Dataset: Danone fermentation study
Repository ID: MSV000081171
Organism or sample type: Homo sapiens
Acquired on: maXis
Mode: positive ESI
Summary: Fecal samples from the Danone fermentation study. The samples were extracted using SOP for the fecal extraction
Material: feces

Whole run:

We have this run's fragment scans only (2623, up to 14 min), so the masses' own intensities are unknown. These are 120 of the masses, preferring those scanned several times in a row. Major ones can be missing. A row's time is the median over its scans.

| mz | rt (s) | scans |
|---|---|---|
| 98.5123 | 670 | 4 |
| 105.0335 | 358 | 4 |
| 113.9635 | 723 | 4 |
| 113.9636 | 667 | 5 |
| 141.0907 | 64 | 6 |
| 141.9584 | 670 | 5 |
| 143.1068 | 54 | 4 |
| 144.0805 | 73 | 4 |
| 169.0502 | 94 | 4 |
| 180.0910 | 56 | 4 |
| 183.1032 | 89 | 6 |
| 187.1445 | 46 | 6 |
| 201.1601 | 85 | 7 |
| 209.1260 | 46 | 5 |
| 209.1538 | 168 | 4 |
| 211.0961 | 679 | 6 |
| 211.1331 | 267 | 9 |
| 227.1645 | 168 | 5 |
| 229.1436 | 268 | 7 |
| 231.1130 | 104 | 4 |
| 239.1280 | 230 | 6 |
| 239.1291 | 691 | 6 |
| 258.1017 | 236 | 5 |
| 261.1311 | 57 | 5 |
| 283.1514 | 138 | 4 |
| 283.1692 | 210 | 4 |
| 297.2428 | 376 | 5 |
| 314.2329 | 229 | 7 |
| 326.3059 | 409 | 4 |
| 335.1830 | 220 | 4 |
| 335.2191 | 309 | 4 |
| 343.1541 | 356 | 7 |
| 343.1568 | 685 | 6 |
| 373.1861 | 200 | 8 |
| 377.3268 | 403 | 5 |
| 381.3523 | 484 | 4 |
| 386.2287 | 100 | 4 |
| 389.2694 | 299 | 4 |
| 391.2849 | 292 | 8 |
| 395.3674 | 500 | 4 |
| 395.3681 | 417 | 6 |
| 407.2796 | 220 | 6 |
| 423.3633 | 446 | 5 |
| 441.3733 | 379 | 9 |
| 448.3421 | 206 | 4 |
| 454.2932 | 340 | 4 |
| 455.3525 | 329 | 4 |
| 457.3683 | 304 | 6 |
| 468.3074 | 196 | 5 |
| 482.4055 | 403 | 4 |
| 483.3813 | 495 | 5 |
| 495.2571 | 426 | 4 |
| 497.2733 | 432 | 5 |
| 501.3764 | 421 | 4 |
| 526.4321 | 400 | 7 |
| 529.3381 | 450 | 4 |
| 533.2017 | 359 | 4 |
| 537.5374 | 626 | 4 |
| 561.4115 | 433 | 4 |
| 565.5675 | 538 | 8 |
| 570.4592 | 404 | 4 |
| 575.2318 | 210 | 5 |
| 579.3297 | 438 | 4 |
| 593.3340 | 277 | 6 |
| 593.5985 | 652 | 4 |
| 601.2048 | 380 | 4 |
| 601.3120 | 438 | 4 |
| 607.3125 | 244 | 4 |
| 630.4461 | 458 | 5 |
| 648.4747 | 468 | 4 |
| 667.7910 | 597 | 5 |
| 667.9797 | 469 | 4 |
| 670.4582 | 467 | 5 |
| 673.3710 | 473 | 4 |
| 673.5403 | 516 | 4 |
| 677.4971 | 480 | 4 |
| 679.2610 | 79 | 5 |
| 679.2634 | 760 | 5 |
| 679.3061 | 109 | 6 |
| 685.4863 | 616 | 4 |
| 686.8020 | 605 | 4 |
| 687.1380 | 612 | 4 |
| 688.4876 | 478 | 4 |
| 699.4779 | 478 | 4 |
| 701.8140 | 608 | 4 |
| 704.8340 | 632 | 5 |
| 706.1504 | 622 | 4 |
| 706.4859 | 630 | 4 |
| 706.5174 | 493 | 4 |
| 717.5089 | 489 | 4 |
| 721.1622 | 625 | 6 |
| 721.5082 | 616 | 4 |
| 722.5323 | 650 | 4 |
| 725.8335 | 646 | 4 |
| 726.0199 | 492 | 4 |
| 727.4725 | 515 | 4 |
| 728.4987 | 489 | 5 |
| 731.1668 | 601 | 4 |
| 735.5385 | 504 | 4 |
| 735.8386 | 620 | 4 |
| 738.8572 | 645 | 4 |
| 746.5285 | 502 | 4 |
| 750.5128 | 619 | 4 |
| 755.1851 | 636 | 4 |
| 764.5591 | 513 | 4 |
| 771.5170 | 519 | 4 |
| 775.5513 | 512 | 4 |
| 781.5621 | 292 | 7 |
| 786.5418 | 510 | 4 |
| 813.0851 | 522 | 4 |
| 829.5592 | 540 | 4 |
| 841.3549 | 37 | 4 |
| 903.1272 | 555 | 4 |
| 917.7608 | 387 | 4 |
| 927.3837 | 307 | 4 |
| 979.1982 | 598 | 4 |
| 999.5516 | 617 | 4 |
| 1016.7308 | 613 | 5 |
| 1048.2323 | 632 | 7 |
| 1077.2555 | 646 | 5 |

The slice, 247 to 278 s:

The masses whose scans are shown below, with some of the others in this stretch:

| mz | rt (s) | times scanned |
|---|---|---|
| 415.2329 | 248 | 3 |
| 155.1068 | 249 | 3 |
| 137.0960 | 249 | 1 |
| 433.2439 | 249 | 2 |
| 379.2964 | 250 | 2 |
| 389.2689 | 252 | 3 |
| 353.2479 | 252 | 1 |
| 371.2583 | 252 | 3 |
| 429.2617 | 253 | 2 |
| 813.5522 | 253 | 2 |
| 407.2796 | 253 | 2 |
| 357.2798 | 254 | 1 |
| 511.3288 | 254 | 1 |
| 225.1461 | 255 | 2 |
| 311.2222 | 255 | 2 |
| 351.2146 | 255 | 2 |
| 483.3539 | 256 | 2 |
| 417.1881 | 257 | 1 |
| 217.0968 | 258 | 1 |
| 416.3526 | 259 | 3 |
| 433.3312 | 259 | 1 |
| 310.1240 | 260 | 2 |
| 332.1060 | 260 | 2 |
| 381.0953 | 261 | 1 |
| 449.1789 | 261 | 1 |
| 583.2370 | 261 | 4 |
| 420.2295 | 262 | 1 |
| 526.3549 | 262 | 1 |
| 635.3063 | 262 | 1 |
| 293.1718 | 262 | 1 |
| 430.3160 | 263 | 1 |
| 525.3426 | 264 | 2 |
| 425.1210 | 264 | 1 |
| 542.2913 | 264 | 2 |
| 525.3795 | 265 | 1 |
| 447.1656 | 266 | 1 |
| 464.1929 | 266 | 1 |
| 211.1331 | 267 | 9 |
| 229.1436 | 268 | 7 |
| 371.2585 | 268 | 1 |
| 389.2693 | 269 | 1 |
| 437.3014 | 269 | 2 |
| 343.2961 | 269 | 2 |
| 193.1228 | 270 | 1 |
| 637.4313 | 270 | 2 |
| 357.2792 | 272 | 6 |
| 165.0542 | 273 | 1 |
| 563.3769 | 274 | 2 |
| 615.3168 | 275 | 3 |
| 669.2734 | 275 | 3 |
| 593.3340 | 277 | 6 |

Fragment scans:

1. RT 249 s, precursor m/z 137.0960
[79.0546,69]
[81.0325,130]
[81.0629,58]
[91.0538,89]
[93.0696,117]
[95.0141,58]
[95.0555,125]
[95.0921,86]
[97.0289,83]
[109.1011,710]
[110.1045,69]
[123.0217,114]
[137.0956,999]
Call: The ion is C9H13O+.
Peak formulas, by exact mass: 79.0546: C6H7+ (C3H6O lost) | 91.0538: C7H7+ (C2H6O lost) | 93.0696: C7H9+ (C2H4O lost) | 109.1011: C8H13+ (CO lost) | 137.0956: C9H13O+ (precursor)

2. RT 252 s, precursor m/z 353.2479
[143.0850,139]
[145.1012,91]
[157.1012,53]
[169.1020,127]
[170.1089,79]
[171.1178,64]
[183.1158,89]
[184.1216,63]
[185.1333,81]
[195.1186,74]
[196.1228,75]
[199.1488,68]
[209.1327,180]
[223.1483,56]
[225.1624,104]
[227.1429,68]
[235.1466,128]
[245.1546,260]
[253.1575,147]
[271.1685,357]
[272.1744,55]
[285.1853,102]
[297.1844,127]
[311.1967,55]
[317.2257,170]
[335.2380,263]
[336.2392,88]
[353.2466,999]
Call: The ion is C24H33O2+. May be an in-source fragment.
Peak formulas, by exact mass: 143.0850: C11H11+ | 145.1012: C11H13+ | 157.1012: C12H13+ | 169.1020: C13H13+ | 170.1089: C13H14+• | 171.1178: C13H15+ | 185.1333: C14H17+ | 199.1488: C15H19+ | 209.1327: C16H17+ | 223.1483: C17H19+ | 227.1429: C16H19O+ | 245.1546: C16H21O2+ | 271.1685: C18H23O2+ (C6H10 lost) | 285.1853: C19H25O2+ (C5H8 lost) | 297.1844: C20H25O2+ (C4H8 lost) | 317.2257: C24H29+ (2 H2O lost) | 335.2380: C24H31O+ (H2O lost) | 353.2466: C24H33O2+ (precursor)

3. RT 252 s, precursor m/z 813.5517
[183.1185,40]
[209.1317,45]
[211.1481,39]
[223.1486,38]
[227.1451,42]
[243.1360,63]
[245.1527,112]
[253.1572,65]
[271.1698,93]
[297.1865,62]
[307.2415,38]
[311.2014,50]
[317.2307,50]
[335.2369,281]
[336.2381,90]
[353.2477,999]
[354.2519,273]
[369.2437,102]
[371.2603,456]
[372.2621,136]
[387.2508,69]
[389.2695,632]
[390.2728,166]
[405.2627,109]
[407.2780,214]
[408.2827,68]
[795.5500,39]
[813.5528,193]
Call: The ion is C48H77O10+.
Peak formulas, by exact mass: 209.1317: C16H17+ | 271.1698: C18H23O2+ | 297.1865: C20H25O2+ | 311.2014: C21H27O2+ | 335.2369: C24H31O+ | 353.2477: C24H33O2+ | 369.2437: C24H33O3+ | 389.2695: C24H37O4+ | 405.2627: C24H37O5+ | 407.2780: C24H39O5+ | 813.5528: C48H77O10+ (precursor)

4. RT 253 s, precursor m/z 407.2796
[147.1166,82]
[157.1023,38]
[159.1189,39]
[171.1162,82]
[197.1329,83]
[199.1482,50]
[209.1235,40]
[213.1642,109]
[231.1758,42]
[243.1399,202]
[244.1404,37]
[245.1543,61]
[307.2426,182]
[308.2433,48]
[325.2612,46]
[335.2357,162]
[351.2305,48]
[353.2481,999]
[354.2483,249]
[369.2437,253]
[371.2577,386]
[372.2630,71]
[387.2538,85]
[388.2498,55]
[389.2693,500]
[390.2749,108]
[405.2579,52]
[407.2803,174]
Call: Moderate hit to 3-alpha-7-beta-12-keto, CC(CCC(=O)O)C1CCC2C3C(O)CC4CC(O)CCC4(C)C3CC(=O)C12C; C24H38O5 as [M+H]+. The formula is firmer than the structure. Ambiguous: 7-Ketodeoxycholic acid (CC(CCC(=O)O)C1CCC2C3C(=O)CC4CC(O)CCC4(C)C3CC(O)C12C) fits too.
Peak formulas, by exact mass: 147.1166: C11H15+ | 157.1023: C12H13+ | 171.1162: C13H15+ | 197.1329: C15H17+ | 199.1482: C15H19+ | 213.1642: C16H21+ | 245.1543: C16H21O2+ | 307.2426: C23H31+ | 353.2481: C24H33O2+ (3 H2O lost) | 371.2577: C24H35O3+ (2 H2O lost) | 389.2693: C24H37O4+ (H2O lost) | 407.2803: C24H39O5+ (precursor)

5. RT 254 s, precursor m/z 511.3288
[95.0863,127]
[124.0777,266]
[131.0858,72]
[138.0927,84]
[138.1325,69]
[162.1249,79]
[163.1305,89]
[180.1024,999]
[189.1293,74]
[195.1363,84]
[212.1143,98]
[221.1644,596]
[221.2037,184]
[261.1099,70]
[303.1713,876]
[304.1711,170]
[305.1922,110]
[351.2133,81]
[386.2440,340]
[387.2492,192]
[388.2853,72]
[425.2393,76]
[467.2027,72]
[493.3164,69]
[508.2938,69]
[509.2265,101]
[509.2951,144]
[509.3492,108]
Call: Fragments with one fitting formula: 131.0858 C10H11+, 95.0863 C7H11+. No confident formula. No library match.

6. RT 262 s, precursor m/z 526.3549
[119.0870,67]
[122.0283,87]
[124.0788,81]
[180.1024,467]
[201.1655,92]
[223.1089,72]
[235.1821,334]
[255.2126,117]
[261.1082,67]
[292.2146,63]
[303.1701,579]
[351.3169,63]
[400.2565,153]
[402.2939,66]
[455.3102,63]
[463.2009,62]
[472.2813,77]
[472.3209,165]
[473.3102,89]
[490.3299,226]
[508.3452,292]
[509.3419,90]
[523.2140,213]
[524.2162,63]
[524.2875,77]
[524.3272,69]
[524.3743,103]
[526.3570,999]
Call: Precursor loses H2O to 508.3452. No confident formula. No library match.

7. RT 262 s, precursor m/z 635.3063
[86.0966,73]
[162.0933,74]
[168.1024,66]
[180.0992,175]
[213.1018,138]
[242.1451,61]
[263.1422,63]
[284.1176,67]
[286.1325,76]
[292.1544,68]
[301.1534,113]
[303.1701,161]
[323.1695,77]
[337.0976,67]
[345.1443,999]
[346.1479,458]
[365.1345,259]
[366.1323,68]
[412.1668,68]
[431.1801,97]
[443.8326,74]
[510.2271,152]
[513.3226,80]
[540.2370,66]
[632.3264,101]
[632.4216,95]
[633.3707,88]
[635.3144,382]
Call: Fragments with one fitting formula: 168.1024 C9H14NO2+, 86.0966 C5H12N+. No confident formula. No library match.

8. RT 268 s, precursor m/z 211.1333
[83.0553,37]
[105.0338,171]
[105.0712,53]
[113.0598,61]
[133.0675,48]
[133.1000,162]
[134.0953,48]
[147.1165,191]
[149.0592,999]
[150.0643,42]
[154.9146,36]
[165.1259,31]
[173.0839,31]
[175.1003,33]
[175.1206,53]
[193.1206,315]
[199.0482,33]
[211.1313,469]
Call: Tentatively Jasmonic acid, CCC=CCC1C(=O)CCC1CC(=O)O or a related isomer (C12H18O3, [M+H]+). A better scan would help confirm this.
Peak formulas, by exact mass: 105.0338: C7H5O+ | 113.0598: C6H9O2+ (C6H10O lost) | 147.1165: C11H15+ (CH2O2 + H2O lost) | 149.0592: C9H9O2+ | 211.1313: C12H19O3+ (precursor)
Possible structures for C12H18O3 [M+H]+ (probability): Jasmonic acid, CCC=CCC1C(=O)CCC1CC(=O)O (0.48) | not listed (0.52)

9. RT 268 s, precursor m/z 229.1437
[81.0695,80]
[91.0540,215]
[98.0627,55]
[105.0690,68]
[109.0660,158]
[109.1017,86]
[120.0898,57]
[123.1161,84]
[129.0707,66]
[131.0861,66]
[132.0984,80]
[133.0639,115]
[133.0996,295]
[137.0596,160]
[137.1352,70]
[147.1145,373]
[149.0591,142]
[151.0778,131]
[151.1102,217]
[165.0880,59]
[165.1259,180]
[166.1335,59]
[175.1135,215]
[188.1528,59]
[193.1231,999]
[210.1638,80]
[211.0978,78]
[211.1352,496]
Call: The ion is C12H21O4+. Another ion of the same compound would help confirm this.

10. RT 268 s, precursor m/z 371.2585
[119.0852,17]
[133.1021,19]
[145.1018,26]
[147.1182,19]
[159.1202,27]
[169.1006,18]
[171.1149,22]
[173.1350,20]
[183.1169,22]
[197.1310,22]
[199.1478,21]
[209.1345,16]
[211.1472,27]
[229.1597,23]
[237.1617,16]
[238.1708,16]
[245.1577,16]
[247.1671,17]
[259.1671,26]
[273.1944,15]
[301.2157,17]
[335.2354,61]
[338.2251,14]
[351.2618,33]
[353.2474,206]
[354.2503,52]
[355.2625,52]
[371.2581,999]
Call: The ion is C24H35O3+.

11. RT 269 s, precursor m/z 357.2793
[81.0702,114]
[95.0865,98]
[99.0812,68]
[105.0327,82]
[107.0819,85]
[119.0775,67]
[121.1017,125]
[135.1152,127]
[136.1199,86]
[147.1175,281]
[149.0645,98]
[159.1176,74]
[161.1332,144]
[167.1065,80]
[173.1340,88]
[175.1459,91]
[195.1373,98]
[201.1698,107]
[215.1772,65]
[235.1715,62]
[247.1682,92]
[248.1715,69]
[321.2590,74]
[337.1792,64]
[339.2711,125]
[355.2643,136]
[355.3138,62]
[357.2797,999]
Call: The ion is C24H37O2+.

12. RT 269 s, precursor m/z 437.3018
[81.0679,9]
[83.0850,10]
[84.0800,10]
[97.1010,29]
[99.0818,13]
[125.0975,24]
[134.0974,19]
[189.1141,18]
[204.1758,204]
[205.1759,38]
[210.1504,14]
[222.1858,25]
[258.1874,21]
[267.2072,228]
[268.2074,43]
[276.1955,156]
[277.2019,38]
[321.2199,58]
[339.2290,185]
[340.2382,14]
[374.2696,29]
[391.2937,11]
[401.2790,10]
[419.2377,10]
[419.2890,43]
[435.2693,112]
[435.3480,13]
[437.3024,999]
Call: Ion formula probably C24H41N2O5+.
Peak formulas, by exact mass: 83.0850: C6H11+ | 84.0800: C5H10N+ | 97.1010: C7H13+ | 134.0974: C9H12N+ | 204.1758: C14H22N+ | 222.1858: C14H24NO+ | 267.2072: C15H27N2O2+ | 276.1955: C17H26NO2+ | 277.2019: C14H29O5+ | 339.2290: C18H31N2O4+ (C6H10O lost) | 374.2696: C23H36NO3+ (CH5NO2 lost) | 401.2790: C24H37N2O3+ (2 H2O lost) | 419.2890: C24H39N2O4+ (H2O lost) | 437.3024: C24H41N2O5+ (precursor)

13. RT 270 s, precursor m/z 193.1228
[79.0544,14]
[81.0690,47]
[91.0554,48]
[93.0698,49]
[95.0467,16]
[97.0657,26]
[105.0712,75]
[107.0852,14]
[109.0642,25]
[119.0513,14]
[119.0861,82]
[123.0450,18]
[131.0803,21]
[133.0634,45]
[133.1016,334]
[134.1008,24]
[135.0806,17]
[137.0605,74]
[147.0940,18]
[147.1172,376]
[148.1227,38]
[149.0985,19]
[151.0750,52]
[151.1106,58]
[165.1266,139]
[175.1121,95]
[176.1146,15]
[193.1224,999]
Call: Appears at about the same time as scan 8, and the two masses fit one molecule, C12H18O3, as [M+H]+ there and [M+H-H2O]+ here. That would make the ion C12H17O2+.
Peak formulas, by exact mass: 81.0690: C6H9+ | 93.0698: C7H9+ | 97.0657: C6H9O+ (C6H8O lost) | 109.0642: C7H9O+ (C5H8O lost) | 119.0861: C9H11+ (C3H6O2 lost) | 123.0450: C7H7O2+ (C5H10 lost) | 133.1016: C10H13+ (C2H4O2 lost) | 135.0806: C9H11O+ (C3H6O lost) | 137.0605: C8H9O2+ (C4H8 lost) | 147.1172: C11H15+ (CH2O2 lost) | 151.0750: C9H11O2+ (C3H6 lost) | 165.1266: C11H17O+ (CO lost) | 175.1121: C12H15O+ (H2O lost) | 193.1224: C12H17O2+ (precursor)

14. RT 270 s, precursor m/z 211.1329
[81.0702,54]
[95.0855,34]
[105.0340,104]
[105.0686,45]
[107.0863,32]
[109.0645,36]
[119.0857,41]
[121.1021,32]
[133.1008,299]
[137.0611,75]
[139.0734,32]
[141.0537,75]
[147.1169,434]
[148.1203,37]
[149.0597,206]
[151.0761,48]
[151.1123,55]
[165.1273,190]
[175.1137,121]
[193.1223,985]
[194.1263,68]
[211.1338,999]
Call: The ion is C12H19O3+. A better scan would help confirm this.
Peak formulas, by exact mass: 81.0702: C6H9+ | 105.0340: C7H5O+ | 119.0857: C9H11+ (C3H8O3 lost) | 133.1008: C10H13+ (C2H6O3 lost) | 147.1169: C11H15+ (CH2O2 + H2O lost) | 149.0597: C9H9O2+ | 151.0761: C9H11O2+ (C3H8O lost) | 151.1123: C10H15O+ (C2H4O2 lost) | 165.1273: C11H17O+ (CH2O2 lost) | 193.1223: C12H17O2+ (H2O lost) | 211.1338: C12H19O3+ (precursor)

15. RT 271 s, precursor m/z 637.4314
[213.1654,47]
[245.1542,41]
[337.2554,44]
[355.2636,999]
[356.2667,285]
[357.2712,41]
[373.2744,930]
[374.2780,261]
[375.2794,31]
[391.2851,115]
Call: Ion formula probably C36H61O9+.
Peak formulas, by exact mass: 245.1542: C16H21O2+ | 355.2636: C24H35O2+ | 373.2744: C24H37O3+ | 391.2851: C24H39O4+

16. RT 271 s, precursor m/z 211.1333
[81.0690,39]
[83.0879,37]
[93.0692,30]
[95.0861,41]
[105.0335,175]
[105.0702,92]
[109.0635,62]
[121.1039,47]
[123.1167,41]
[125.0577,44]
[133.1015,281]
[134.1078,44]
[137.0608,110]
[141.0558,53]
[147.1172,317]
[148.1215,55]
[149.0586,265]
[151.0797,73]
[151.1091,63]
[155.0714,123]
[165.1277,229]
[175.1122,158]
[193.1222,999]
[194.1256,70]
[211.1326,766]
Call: Likely formula C12H18O3 ([M+H]+, ion C12H19O3+).
Peak formulas, by exact mass: 95.0861: C7H11+ | 105.0335: C7H5O+ | 105.0702: C8H9+ | 123.1167: C9H15+ (C3H4O3 lost) | 133.1015: C10H13+ (C2H6O3 lost) | 137.0608: C8H9O2+ (C4H10O lost) | 141.0558: C7H9O3+ (C5H10 lost) | 147.1172: C11H15+ (CH2O2 + H2O lost) | 155.0714: C8H11O3+ (C4H8 lost) | 165.1277: C11H17O+ (CH2O2 lost) | 175.1122: C12H15O+ (2 H2O lost) | 193.1222: C12H17O2+ (H2O lost) | 211.1326: C12H19O3+ (precursor)

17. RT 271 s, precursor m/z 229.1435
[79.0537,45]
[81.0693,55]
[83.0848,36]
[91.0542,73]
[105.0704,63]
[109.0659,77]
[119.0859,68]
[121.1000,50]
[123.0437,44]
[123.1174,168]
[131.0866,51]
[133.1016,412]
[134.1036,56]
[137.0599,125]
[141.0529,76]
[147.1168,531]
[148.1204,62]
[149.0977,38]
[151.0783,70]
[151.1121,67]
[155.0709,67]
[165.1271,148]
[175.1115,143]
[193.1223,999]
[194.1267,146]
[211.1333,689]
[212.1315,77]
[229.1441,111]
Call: Likely formula C12H20O4 ([M+H]+, ion C12H21O4+).
Peak formulas, by exact mass: 79.0537: C6H7+ | 81.0693: C6H9+ | 91.0542: C7H7+ | 105.0704: C8H9+ | 119.0859: C9H11+ | 123.0437: C7H7O2+ | 123.1174: C9H15+ | 131.0866: C10H11+ | 133.1016: C10H13+ | 147.1168: C11H15+ | 151.1121: C10H15O+ (C2H6O3 lost) | 155.0709: C8H11O3+ (C4H10O lost) | 165.1271: C11H17O+ (CH2O2 + H2O lost) | 175.1115: C12H15O+ (3 H2O lost) | 193.1223: C12H17O2+ (2 H2O lost) | 211.1333: C12H19O3+ (H2O lost) | 229.1441: C12H21O4+ (precursor)

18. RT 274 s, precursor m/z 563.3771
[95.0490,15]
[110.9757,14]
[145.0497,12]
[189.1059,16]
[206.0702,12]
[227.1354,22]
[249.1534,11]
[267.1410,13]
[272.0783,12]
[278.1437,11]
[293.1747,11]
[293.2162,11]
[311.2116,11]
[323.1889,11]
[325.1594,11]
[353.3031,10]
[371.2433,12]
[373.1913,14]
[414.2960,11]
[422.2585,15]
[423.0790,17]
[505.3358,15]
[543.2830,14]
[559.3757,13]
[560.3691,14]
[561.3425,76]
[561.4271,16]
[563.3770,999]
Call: The ion is C27H56NaO10+. Another ion of the same compound would help confirm this.

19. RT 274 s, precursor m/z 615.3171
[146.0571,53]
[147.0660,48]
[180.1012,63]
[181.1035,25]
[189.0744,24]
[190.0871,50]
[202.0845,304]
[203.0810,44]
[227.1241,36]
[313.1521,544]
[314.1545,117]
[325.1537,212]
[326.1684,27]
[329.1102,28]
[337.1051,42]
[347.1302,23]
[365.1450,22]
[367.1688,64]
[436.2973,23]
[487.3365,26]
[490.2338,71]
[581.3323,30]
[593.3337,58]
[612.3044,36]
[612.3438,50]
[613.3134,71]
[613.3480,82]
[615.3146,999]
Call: Ion formula probably C33H44N4NaO6+.
Peak formulas, by exact mass: 180.1012: C10H14NO2+ | 190.0871: C11H12NO2+ | 202.0845: C10H13NNaO2+ | 203.0810: C11H11N2O2+ | 227.1241: C7H19N2O6+ | 326.1684: C13H25N3NaO5+ | 329.1102: C15H18N2NaO5+ | 615.3146: C33H44N4NaO6+ (precursor)
Possible structures for C33H44N4O6 [M+Na]+ (probability): Urobilinogen, CCC1=C(C)C(Cc2[nH]c(Cc3[nH]c(CC4NC(=O)C(C)=C4CC)c(C)c3CCC(=O)O)c(CCC(=O)O)c2C)NC1=O (0.46) | not listed (0.54)

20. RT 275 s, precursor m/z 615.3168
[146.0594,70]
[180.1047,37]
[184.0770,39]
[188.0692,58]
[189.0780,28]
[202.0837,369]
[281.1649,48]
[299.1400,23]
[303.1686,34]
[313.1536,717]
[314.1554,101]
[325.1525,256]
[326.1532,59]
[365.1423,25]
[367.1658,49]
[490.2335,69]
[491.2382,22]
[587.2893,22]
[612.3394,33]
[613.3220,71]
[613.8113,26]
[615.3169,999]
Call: Likely Urobilinogen, CCC1=C(C)C(Cc2[nH]c(Cc3[nH]c(CC4NC(=O)C(C)=C4CC)c(C)c3CCC(=O)O)c(CCC(=O)O)c2C)NC1=O (C33H44N4O6, [M+Na]+). Likely class: Tetrapyrroles and derivatives.
Peak formulas, by exact mass: 146.0594: C9H8NO+ | 202.0837: C10H13NNaO2+ | 281.1649: C18H21N2O+ | 303.1686: C15H24N2NaO3+ | 325.1525: C17H22N2NaO3+ | 615.3169: C33H44N4NaO6+ (precursor)
Possible structures for C33H44N4O6 [M+Na]+ (probability): Urobilinogen, CCC1=C(C)C(Cc2[nH]c(Cc3[nH]c(CC4NC(=O)C(C)=C4CC)c(C)c3CCC(=O)O)c(CCC(=O)O)c2C)NC1=O (0.70) | CCC1=C(C)C(Cc2[nH]c(Cc3[nH]c(CC4NC(=O)C(CC)=C4C)c(C)c3CCC(=O)O)c(CCC(=O)O)c2C)NC1=O (0.08) | not listed (0.22)

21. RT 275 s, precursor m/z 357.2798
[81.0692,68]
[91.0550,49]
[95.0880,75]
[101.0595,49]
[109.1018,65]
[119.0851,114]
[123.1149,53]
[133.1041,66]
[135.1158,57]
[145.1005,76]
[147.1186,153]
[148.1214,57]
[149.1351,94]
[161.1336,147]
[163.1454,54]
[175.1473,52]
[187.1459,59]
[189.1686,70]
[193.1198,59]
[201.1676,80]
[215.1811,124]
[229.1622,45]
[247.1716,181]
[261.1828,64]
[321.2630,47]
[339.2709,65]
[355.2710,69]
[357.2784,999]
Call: The ion is C24H37O2+.

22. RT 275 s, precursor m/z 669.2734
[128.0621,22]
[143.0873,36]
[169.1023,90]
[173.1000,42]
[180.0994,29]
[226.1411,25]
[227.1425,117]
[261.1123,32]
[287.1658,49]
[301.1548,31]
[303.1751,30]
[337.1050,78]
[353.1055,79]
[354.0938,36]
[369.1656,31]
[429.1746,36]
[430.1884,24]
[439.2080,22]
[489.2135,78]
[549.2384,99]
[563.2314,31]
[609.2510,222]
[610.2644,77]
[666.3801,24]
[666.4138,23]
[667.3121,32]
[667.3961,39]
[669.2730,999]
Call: Ion formula probably C30H46NaO15+.
Peak formulas, by exact mass: 227.1425: C16H19O+ | 261.1123: C15H17O4+ | 303.1751: C22H23O+ | 353.1055: C11H22NaO11+ | 439.2080: C24H32NaO6+ | 563.2314: C23H40NaO14+ | 609.2510: C28H42NaO13+ (C2H4O2 lost) | 610.2644: C30H42O13+• | 669.2730: C30H46NaO15+ (precursor)

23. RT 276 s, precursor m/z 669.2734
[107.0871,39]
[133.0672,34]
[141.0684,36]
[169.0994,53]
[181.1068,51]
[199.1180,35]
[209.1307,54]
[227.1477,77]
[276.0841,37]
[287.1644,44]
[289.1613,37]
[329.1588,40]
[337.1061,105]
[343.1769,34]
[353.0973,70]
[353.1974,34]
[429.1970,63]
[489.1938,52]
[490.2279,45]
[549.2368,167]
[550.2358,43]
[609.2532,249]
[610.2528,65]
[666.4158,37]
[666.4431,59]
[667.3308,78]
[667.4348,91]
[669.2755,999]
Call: Ion formula probably C30H46NaO15+.
Peak formulas, by exact mass: 181.1068: C7H17O5+ | 276.0841: C11H16O8+• | 287.1644: C18H23O3+ | 289.1613: C12H26NaO6+ | 343.1769: C17H27O7+ | 353.1974: C19H29O6+ | 429.1970: C17H33O12+ | 489.1938: C20H34NaO12+ | 609.2532: C28H42NaO13+ (C2H4O2 lost) | 669.2755: C30H46NaO15+ (precursor)

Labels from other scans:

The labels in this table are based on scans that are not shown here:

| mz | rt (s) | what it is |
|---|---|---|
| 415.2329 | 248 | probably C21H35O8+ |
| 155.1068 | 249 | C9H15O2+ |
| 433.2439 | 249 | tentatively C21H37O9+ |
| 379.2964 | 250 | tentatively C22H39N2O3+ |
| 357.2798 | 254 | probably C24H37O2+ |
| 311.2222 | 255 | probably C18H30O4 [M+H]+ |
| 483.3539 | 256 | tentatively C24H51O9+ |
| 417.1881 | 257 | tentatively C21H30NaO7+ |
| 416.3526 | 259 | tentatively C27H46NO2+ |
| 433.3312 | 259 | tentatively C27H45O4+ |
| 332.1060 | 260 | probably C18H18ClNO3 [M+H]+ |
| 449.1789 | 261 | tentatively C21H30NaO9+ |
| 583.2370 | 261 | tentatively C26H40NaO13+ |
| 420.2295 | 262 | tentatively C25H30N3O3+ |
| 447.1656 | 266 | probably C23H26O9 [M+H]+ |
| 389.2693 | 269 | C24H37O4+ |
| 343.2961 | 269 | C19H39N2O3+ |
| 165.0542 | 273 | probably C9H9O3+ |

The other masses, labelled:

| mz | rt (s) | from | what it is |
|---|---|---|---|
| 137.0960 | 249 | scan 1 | C9H13O+ |
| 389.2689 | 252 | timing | probably [M+H-H2O]+ of the molecule that gives 407.2796 (tentatively 3-alpha-7-beta-12-keto or an isomer) |
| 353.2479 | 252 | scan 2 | C24H33O2+ |
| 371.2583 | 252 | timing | probably [M+H-2H2O]+ of the molecule that gives 407.2796 (tentatively 3-alpha-7-beta-12-keto or an isomer) |
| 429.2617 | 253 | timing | probably [M+Na]+ of the molecule that gives 407.2796 (tentatively 3-alpha-7-beta-12-keto or an isomer) |
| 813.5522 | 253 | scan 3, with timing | probably [2M+H]+ of the molecule that gives 407.2796 (tentatively 3-alpha-7-beta-12-keto or an isomer) |
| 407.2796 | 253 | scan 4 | tentatively 3-alpha-7-beta-12-keto or an isomer, C24H38O5 [M+H]+ |
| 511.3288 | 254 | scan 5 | no label |
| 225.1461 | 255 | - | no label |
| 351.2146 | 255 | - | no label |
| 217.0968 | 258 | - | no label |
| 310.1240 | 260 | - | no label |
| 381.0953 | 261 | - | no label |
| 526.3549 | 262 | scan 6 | no label |
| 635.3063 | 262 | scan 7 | no label |
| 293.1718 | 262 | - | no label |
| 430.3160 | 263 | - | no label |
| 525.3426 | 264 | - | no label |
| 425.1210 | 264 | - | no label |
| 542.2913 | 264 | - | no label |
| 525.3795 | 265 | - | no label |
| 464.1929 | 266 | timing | probably [M+NH4]+ of the molecule that gives 447.1656 (C23H26O9) |
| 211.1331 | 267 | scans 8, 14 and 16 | tentatively Jasmonic acid or an isomer, C12H18O3 [M+H]+ |
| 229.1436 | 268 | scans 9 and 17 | probably C12H20O4 [M+H]+ |
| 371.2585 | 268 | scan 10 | probably C24H35O3+ |
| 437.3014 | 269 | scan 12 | tentatively C24H41N2O5+ |
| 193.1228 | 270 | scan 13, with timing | probably [M+H-H2O]+ of the molecule that gives 211.1331 (tentatively Jasmonic acid or an isomer) |
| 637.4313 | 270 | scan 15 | tentatively C36H61O9+ |
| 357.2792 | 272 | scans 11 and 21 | probably C24H37O2+ |
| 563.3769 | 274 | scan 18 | probably C27H56NaO10+ |
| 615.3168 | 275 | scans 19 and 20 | likely Urobilinogen, C33H44N4O6 [M+Na]+ |
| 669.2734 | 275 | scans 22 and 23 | tentatively C30H46NaO15+ |
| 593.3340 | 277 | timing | probably [M+H]+ of the molecule that gives 615.3168 (likely Urobilinogen) |

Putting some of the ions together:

- At 253 s, 5 masses probably come from one molecule, tentatively 3-alpha-7-beta-12-keto or an isomer (C24H38O5): 407.2796 [M+H]+, 429.2617 [M+Na]+, 389.2689 [M+H-H2O]+, 371.2583 [M+H-2H2O]+ and 813.5522 [2M+H]+.
- At 266 s, 2 masses probably come from one molecule, C23H26O9: 447.1656 [M+H]+ and 464.1929 [M+NH4]+.
- At 267 s, 2 masses probably come from one molecule, tentatively Jasmonic acid or an isomer (C12H18O3): 211.1331 [M+H]+ and 193.1228 [M+H-H2O]+.
- At 275 s, 2 masses probably come from one molecule, likely Urobilinogen (C33H44N4O6): 615.3168 [M+Na]+ and 593.3340 [M+H]+.